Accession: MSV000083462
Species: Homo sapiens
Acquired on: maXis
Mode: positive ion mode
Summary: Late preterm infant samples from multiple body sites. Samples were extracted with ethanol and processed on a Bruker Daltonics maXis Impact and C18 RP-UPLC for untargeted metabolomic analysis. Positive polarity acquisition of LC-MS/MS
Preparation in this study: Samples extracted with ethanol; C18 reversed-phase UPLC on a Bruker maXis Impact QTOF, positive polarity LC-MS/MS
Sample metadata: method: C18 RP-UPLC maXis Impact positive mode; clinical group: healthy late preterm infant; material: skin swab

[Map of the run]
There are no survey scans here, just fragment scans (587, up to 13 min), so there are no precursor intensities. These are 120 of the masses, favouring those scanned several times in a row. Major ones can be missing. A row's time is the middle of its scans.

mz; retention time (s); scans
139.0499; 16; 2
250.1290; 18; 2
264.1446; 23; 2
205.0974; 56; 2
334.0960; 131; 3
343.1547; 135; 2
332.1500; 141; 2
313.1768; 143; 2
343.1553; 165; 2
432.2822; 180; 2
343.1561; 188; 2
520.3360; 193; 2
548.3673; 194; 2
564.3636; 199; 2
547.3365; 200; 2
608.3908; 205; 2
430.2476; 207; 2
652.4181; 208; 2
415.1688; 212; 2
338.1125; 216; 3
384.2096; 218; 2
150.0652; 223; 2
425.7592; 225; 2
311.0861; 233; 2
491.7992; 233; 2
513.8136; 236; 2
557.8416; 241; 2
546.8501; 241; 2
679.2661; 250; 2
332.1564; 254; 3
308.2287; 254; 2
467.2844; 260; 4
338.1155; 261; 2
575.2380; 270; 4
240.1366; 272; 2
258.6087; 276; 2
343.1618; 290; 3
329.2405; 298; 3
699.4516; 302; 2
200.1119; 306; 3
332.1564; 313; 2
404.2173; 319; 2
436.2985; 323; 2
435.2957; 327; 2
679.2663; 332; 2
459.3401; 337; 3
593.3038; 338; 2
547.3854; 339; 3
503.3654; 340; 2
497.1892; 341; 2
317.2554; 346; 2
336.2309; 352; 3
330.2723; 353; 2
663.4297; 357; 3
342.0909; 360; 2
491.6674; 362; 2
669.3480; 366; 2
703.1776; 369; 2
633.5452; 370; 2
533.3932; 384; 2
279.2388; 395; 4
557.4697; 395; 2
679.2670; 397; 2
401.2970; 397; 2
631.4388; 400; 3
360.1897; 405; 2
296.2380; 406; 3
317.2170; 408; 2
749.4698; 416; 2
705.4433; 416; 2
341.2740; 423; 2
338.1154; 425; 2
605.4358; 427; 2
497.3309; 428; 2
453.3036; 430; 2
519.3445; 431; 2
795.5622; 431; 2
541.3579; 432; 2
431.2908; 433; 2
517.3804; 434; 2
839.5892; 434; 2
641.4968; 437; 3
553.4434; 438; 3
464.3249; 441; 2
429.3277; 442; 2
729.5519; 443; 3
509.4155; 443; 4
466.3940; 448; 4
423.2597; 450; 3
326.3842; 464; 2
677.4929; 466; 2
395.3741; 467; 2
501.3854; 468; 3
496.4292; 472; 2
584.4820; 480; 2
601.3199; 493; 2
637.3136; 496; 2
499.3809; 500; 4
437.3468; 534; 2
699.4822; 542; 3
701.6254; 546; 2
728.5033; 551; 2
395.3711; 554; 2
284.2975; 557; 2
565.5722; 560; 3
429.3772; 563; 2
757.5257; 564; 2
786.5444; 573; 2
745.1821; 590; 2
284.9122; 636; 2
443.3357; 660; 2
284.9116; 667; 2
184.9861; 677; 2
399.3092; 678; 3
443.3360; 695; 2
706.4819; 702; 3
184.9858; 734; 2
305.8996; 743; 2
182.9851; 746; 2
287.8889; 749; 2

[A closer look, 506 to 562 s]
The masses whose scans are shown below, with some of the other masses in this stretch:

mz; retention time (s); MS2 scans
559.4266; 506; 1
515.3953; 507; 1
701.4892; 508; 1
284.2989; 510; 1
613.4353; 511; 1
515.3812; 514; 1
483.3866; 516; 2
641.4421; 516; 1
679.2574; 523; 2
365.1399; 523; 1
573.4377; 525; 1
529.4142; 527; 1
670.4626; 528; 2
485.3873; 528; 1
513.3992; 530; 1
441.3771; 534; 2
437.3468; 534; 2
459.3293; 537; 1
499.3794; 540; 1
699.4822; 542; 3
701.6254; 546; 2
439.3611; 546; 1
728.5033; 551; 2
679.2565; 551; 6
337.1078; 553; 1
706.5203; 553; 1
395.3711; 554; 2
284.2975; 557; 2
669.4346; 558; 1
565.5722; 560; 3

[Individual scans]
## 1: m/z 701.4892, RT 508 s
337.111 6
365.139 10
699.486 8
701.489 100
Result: Ion formula probably C36H70NaO11+. This scan alone may not settle the call.

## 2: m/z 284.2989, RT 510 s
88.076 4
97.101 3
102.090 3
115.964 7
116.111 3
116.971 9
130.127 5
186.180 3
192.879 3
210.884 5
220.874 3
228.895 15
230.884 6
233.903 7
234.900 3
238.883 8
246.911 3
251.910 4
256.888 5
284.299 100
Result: Reads as inorganic or metal-containing ion.

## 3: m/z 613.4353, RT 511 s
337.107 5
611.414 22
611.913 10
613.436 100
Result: Ion formula probably C32H62NaO9+. Another ion of the same compound would help confirm this.

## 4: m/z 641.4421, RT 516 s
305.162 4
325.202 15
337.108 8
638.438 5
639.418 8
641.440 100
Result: Formula candidates: C39H61O7+ 0.11. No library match.

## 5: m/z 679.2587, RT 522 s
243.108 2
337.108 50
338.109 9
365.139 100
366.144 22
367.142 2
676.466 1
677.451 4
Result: Formula candidates: C33H43O15+ 0.41. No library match.

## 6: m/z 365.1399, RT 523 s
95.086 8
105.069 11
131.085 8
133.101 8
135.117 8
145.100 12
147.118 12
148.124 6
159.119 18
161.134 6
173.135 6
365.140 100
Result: Ion formula probably C20H22NaO5+. This scan alone may not settle the call.
Annotated peaks:
  95.086: C7H11+
  135.117: C10H15+
  147.118: C11H15+
  161.134: C12H17+
  365.140: C20H22NaO5+ precursor

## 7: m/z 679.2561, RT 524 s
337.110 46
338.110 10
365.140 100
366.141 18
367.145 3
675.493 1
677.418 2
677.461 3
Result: Formula candidates: C33H43O15+ 0.15. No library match.

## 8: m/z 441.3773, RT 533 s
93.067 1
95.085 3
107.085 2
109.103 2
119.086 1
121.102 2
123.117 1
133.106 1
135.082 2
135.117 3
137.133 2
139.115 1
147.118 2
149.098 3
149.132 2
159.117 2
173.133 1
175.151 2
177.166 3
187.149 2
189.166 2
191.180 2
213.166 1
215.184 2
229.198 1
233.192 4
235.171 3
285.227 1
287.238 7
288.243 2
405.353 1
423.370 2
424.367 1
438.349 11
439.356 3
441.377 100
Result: Ion formula probably C30H49O2+. This scan alone may not settle the call.
Annotated peaks:
  95.085: C7H11+
  107.085: C8H11+
  109.103: C8H13+
  119.086: C9H11+
  121.102: C9H13+
  123.117: C9H15+
  135.082: C9H11O+
  135.117: C10H15+
  137.133: C10H17+
  147.118: C11H15+
  149.098: C10H13O+
  149.132: C11H17+
  159.117: C12H15+
  173.133: C13H17+
  177.166: C13H21+
  187.149: C14H19+
  189.166: C14H21+
  191.180: C14H23+
  213.166: C16H21+
  229.198: C17H25+
  233.192: C16H25O+
  235.171: C15H23O2+
  287.238: C20H31O+
  405.353: C30H45+ (2 H2O lost)
  441.377: C30H49O2+ precursor
Structure candidates for C30H48O2 [M+H]+, most likely first:
  11-oxo-alpha-amyrin, CC1CCC2(C)CCC3(C)C(=CC(=O)C4C5(C)CCC(O)C(C)(C)C5CCC43C)C2C1C 0.12
  11-oxo-beta-amyrin, CC1(C)CCC2(C)CCC3(C)C(=CC(=O)C4C5(C)CCC(O)C(C)(C)C5CCC43C)C2C1 0.10
  something else 0.78

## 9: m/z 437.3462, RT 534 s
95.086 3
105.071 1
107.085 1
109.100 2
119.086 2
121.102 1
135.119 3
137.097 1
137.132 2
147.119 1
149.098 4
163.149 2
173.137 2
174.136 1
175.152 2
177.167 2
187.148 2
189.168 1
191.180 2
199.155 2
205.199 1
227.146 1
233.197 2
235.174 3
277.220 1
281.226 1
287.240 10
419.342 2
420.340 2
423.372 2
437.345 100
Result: Ion formula C30H45O2+; adduct and structure open. Class: Prenol lipids. This scan alone may not settle the call.
Annotated peaks:
  95.086: C7H11+
  105.071: C8H9+
  107.085: C8H11+
  109.100: C8H13+
  119.086: C9H11+
  121.102: C9H13+
  137.097: C9H13O+
  137.132: C10H17+
  163.149: C12H19+
  187.148: C14H19+
  191.180: C14H23+
  281.226: C21H29+
  287.240: C20H31O+
  437.345: C30H45O2+ precursor
Structure candidates for C30H44O2 [M+H]+, most likely first:
  CC1CCC2(C)CCC3(C)C(=CC(=O)C4C5(C)C=CC(=O)C(C)(C)C5CCC43C)C2C1C (in silico) 0.05
  CC1(C)CCC2(C)CCC3(C)C(=CC(=O)C4C5(C)C=CC(=O)C(C)(C)C5CCC43C)C2C1 (in silico) 0.05
  something else 0.90

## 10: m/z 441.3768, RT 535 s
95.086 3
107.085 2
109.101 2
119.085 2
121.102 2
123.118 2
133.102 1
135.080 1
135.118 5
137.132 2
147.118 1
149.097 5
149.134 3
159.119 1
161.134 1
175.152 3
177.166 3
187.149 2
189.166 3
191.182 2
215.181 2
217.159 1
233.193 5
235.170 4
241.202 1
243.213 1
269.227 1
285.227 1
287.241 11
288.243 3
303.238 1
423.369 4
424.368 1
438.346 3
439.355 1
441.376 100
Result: Ion formula probably C30H49O2+. This scan alone may not settle the call.
Annotated peaks:
  95.086: C7H11+
  107.085: C8H11+
  109.101: C8H13+
  119.085: C9H11+
  121.102: C9H13+
  123.118: C9H15+
  133.102: C10H13+
  135.080: C9H11O+
  135.118: C10H15+
  137.132: C10H17+
  147.118: C11H15+
  149.097: C10H13O+
  149.134: C11H17+
  161.134: C12H17+
  187.149: C14H19+
  191.182: C14H23+
  215.181: C16H23+
  217.159: C15H21O+
  235.170: C15H23O2+
  243.213: C18H27+
  269.227: C20H29+
  441.376: C30H49O2+ precursor
Structure candidates for C30H48O2 [M+H]+, most likely first:
  11-oxo-alpha-amyrin, CC1CCC2(C)CCC3(C)C(=CC(=O)C4C5(C)CCC(O)C(C)(C)C5CCC43C)C2C1C 0.12
  11-oxo-beta-amyrin, CC1(C)CCC2(C)CCC3(C)C(=CC(=O)C4C5(C)CCC(O)C(C)(C)C5CCC43C)C2C1 0.10
  something else 0.78

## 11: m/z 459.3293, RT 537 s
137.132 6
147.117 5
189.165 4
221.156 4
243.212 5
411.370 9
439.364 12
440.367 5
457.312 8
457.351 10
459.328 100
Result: Ion formula C30H44NaO2+; adduct and structure open. Another ion of the same compound would help confirm this.

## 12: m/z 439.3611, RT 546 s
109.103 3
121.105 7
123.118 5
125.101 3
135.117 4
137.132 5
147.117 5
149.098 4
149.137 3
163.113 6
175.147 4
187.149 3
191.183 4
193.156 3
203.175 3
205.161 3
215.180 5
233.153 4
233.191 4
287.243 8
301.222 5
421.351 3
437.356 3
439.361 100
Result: Ion formula probably C30H47O2+.
Annotated peaks:
  123.118: C9H15+
  135.117: C10H15+
  137.132: C10H17+
  147.117: C11H15+
  149.098: C10H13O+
  163.113: C11H15O+
  175.147: C13H19+
  187.149: C14H19+
  205.161: C14H21O+
  215.180: C16H23+
  233.153: C15H21O2+
  233.191: C16H25O+
  421.351: C30H45O+ (H2O lost)

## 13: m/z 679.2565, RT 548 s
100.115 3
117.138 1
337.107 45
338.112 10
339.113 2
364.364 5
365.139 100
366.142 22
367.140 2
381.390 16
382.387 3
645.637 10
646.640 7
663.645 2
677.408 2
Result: Formula candidates: C40H39O10+ 0.27; C33H43O15+ 0.14. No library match.

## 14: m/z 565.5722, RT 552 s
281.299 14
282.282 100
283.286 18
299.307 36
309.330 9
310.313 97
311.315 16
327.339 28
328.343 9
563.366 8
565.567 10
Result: Tentatively N-[2-(hexadecanoylamino)ethyl]octadecanamide, CCCCCCCCCCCCCCCCCC(=O)NCCNC(=O)CCCCCCCCCCCCCCC or a related isomer (C36H72N2O2, [M+H]+). This scan alone may not settle the call.
Annotated peaks:
  282.282: C18H36NO+
  299.307: C18H39N2O+
  309.330: C20H41N2+
  310.313: C20H40NO+
  327.339: C20H43N2O+
  565.567: C36H73N2O2+ precursor

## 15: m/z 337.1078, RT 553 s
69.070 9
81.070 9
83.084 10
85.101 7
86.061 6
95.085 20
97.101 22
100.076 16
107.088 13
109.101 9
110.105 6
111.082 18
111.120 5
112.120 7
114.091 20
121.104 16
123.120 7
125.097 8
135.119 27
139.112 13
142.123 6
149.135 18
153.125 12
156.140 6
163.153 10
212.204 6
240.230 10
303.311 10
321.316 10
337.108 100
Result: Ion formula probably C18H18NaO5+. This scan alone may not settle the call.

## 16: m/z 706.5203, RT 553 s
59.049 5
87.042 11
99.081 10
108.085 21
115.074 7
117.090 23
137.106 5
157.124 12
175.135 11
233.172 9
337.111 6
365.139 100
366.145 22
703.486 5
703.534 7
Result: Ion formula probably C41H73NO6P+. Another ion of the same compound would help confirm this.

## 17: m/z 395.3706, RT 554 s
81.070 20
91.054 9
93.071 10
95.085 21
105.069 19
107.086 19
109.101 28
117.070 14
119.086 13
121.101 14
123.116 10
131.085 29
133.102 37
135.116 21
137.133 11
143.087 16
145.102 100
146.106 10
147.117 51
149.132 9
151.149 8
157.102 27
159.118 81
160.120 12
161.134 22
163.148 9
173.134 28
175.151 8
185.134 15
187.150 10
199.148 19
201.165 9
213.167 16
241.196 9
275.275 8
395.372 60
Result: Ion formula probably C29H47+. Class: Steroids and steroid derivatives.
Annotated peaks:
  81.070: C6H9+
  91.054: C7H7+
  93.071: C7H9+
  95.085: C7H11+
  105.069: C8H9+
  107.086: C8H11+
  109.101: C8H13+
  117.070: C9H9+
  119.086: C9H11+
  121.101: C9H13+
  123.116: C9H15+
  131.085: C10H11+
  133.102: C10H13+
  135.116: C10H15+
  137.133: C10H17+
  143.087: C11H11+
  145.102: C11H13+
  147.117: C11H15+
  149.132: C11H17+
  151.149: C11H19+
  157.102: C12H13+
  159.118: C12H15+
  161.134: C12H17+
  163.148: C12H19+
  173.134: C13H17+
  185.134: C14H17+
  187.150: C14H19+
  199.148: C15H19+
  201.165: C15H21+
  241.196: C18H25+
  275.275: C20H35+
  395.372: C29H47+ precursor
Structure candidates, most likely first:
  Ikshusterol, CCC(CCC(C)C1CCC2C3C(O)C=C4CC(O)CCC4(C)C3CCC12C)C(C)C as [M+H-2H2O]+ 0.19
  Stigmast-4-ene-3,6-diol, CCC(CCC(C)C1CCC2C3CC(O)C4=CC(O)CCC4(C)C3CCC12C)C(C)C as [M+H-2H2O]+ 0.04
  CCC(CCC(C)C1CCC2C3C=CC4=CC=CCC4(C)C3CCC12C)C(C)C as [M+H]+ 0.04
  something else 0.73

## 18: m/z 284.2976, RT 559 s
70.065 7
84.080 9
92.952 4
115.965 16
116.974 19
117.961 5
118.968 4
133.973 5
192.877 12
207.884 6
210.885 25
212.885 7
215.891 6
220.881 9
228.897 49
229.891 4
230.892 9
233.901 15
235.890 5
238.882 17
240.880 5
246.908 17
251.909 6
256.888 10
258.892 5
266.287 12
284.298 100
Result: Reads as inorganic or metal-containing ion.

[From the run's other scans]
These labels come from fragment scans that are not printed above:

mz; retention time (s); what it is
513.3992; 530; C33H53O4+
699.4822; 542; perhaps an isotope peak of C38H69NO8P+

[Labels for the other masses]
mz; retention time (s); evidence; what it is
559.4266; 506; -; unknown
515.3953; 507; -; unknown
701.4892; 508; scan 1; tentatively C36H70NaO11+
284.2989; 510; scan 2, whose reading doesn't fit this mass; unknown
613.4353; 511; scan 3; tentatively C32H62NaO9+
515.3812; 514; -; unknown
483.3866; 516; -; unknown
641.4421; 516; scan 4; unknown
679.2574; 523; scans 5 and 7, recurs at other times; unknown (perhaps background, or a peak's tail)
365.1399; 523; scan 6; tentatively C20H22NaO5+
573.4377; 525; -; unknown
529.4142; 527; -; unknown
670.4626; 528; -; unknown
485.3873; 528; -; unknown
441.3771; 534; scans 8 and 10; tentatively C30H49O2+
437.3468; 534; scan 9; probably C30H45O2+
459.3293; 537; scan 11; probably C30H44NaO2+
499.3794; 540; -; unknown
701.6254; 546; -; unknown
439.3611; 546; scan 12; tentatively C30H47O2+
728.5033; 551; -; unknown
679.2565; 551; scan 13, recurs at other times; unknown (perhaps background, or a peak's tail)
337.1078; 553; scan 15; tentatively C18H18NaO5+
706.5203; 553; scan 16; tentatively C41H73NO6P+
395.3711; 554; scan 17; tentatively C29H47+
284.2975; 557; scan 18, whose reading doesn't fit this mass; unknown
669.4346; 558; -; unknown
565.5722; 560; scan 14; tentatively N-[2-(hexadecanoylamino)ethyl]octadecanamide or an isomer, C36H72N2O2 [M+H]+, usually a lab contaminant